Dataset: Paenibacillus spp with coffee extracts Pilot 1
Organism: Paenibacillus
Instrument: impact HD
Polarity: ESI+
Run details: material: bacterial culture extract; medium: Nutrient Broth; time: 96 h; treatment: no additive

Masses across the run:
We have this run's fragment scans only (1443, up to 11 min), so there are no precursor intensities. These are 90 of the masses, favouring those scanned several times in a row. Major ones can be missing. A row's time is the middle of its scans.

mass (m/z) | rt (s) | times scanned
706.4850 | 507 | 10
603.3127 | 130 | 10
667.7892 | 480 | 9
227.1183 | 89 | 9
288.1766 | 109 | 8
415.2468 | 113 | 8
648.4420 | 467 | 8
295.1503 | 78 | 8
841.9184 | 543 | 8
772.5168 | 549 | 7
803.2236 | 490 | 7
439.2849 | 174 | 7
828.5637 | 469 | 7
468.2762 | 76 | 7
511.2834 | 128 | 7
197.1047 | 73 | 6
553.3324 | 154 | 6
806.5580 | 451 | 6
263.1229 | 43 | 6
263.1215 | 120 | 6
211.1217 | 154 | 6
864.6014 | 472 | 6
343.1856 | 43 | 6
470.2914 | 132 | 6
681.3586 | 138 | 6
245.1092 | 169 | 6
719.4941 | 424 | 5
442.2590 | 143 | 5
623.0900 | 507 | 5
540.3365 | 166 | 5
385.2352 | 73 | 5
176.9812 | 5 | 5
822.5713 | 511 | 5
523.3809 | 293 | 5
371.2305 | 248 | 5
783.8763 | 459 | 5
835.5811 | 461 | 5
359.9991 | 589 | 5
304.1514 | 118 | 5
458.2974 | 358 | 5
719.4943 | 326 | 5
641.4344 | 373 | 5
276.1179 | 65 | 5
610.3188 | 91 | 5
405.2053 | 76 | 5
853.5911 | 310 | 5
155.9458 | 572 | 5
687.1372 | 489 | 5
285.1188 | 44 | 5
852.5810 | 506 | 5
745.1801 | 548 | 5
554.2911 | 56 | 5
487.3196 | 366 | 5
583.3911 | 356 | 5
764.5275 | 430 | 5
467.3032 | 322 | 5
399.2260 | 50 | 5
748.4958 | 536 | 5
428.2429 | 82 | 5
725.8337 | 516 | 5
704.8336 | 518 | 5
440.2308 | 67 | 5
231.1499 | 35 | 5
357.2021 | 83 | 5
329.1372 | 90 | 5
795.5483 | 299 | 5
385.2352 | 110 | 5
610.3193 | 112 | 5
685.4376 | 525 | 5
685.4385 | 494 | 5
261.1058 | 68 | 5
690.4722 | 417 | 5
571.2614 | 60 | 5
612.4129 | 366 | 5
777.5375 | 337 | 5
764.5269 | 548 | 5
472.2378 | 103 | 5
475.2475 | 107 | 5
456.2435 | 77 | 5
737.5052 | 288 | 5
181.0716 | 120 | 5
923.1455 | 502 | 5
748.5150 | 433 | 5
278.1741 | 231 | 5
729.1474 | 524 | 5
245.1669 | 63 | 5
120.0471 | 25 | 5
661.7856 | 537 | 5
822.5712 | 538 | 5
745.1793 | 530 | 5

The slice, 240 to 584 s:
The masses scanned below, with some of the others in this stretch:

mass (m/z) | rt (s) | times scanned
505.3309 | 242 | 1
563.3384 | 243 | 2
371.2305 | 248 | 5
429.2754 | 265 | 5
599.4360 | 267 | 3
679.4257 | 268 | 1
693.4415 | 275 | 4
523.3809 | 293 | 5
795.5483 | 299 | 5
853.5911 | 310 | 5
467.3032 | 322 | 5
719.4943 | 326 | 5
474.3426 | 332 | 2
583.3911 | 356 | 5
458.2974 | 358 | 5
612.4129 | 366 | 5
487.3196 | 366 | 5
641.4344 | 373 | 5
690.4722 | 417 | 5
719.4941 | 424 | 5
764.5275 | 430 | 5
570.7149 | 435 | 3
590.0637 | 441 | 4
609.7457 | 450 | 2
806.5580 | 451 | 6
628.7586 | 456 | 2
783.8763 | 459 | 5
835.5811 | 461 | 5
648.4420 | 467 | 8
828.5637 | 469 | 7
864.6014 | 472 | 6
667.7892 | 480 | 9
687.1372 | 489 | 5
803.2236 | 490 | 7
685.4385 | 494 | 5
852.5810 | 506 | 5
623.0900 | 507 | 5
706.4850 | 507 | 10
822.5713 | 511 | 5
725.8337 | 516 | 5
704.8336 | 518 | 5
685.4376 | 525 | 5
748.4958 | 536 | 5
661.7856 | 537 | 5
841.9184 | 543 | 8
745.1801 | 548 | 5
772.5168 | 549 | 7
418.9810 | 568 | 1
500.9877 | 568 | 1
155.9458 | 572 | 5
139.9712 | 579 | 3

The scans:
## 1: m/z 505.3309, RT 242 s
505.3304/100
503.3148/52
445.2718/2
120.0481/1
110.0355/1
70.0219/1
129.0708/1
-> Tentative composition C31H46NaO4+. Another ion of the same compound would help confirm this.

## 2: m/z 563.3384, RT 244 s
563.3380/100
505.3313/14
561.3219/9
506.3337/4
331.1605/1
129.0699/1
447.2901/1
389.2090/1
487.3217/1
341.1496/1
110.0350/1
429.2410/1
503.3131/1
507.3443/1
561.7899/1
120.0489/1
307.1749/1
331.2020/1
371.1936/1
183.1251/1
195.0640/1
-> Low-mass fragments fit 129.0699 C10H9+, 110.0350 C4H4N3O+.

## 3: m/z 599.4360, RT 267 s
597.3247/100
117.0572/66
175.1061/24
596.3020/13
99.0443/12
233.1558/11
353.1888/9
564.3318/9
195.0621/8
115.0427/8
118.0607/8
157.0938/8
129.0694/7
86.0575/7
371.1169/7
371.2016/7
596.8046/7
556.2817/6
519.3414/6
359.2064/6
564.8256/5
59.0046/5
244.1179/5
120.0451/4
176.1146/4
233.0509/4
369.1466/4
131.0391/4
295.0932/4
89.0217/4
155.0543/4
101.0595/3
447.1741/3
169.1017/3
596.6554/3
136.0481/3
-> Low-mass fragments fit 129.0694 C10H9+, 99.0443 C5H7O2+.

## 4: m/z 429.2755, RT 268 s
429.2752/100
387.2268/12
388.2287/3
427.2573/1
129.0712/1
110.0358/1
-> Losses from the precursor: C3H6 to 387.2268. Ranked ion formulas (unconfirmed): C25H37N2O4+ 0.28.

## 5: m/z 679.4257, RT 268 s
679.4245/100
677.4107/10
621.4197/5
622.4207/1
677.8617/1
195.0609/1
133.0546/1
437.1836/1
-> Tentative composition C32H64NaO13+.

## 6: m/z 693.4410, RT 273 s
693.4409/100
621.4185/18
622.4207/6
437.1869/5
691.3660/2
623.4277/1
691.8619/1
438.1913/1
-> Tentatively CCCCCCCCCCOCCOCCOCCOCCOCCOCCOCCOCCOCCOCCOCCC(=O)O or a related isomer (C33H66O13, [M+Na]+).

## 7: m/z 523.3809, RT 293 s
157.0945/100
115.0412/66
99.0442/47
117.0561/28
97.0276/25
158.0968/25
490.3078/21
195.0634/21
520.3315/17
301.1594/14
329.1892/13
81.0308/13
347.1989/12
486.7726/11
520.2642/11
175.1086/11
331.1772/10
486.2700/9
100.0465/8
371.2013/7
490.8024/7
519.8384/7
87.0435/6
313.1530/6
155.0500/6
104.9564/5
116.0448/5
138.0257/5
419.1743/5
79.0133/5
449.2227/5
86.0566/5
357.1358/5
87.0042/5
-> Low-mass fragments fit 99.0442 C5H7O2+, 87.0435 C4H7O2+.

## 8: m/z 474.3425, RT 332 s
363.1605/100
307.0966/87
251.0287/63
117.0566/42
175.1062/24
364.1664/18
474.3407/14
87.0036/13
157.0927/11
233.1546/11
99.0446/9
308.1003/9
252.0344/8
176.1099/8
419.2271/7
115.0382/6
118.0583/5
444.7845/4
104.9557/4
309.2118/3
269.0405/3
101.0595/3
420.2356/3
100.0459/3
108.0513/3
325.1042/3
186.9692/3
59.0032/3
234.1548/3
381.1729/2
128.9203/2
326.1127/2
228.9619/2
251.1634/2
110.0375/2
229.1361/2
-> Low-mass fragments fit 115.0382 C5H7O3+, 99.0446 C5H7O2+.

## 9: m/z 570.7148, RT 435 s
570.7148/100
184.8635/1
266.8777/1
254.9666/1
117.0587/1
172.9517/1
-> Reads as inorganic or metal-containing ion.

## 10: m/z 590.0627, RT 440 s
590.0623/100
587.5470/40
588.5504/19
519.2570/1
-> Reads as inorganic or metal-containing ion.

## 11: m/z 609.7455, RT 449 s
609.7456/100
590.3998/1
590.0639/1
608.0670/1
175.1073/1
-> Reads as inorganic or metal-containing ion. A better scan would help confirm this.

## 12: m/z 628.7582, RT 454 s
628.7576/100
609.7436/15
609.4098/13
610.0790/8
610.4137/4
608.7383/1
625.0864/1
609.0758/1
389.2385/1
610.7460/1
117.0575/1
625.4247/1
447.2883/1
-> Reads as inorganic or metal-containing ion. A better scan would help confirm this.

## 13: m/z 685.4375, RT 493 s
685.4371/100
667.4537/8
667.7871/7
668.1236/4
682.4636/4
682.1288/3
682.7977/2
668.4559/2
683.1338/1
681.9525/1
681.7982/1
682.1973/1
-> The ion is C42H63NaO4P+. Another ion of the same compound would help confirm this.

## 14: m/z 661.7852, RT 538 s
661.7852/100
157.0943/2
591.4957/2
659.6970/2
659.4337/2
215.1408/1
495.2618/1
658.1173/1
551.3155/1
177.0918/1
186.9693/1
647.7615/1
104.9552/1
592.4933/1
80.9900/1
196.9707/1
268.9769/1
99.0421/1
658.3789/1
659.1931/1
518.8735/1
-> Reads as inorganic or metal-containing ion. A better scan would help confirm this.

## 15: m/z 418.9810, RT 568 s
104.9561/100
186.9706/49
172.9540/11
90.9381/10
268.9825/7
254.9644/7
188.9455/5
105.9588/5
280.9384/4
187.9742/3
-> Reads as inorganic or metal-containing ion.

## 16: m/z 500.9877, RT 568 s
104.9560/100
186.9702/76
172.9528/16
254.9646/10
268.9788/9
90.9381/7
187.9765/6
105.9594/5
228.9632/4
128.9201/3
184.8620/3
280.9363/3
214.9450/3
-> Reads as inorganic or metal-containing ion.

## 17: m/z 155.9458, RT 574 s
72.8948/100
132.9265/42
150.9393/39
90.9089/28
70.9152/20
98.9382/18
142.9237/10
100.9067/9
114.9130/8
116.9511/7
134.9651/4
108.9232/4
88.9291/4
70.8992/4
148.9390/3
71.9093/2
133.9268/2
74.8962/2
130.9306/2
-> Reads as inorganic or metal-containing ion.

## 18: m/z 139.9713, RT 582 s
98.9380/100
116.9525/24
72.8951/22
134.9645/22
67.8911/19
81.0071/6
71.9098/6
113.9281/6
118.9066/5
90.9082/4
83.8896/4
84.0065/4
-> Reads as inorganic or metal-containing ion.

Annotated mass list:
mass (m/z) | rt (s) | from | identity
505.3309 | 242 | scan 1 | tentatively C31H46NaO4+
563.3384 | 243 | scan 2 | unlabelled
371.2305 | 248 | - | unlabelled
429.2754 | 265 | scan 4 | unlabelled
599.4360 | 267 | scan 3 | unlabelled
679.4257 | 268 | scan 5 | tentatively C32H64NaO13+
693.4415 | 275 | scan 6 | tentatively CCCCCCCCCCOCCOCCOCCOCCOCCOCCOCCOCCOCCOCCOCCC(=O)O or an isomer, C33H66O13 [M+Na]+, usually a lab contaminant
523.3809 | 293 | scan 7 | unlabelled
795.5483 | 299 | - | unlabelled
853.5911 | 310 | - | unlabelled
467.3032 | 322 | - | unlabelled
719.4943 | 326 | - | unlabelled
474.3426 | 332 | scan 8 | unlabelled
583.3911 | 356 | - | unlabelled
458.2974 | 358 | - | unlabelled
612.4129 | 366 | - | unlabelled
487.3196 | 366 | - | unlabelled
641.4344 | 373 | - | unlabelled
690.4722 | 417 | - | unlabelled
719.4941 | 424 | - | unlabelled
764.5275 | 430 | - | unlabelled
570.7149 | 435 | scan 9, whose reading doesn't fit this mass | unlabelled
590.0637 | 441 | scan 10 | probably an inorganic or metal-containing ion
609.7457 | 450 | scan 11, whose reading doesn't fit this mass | unlabelled
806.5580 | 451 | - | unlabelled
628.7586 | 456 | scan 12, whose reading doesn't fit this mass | unlabelled
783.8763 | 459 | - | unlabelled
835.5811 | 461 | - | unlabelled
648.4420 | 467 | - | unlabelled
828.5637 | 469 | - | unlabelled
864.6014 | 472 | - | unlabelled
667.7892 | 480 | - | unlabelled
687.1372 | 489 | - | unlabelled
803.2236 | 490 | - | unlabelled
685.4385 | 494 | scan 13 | probably C42H63NaO4P+
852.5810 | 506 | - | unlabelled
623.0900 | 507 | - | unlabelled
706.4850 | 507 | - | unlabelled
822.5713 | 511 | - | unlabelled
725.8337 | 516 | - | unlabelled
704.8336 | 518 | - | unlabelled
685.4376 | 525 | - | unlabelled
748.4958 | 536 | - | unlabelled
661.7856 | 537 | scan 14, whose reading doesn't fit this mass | unlabelled
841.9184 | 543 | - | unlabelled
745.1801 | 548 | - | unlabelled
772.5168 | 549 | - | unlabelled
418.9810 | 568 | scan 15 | probably an inorganic or metal-containing ion
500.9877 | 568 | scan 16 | probably an inorganic or metal-containing ion
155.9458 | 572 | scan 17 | probably an inorganic or metal-containing ion
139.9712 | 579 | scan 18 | probably an inorganic or metal-containing ion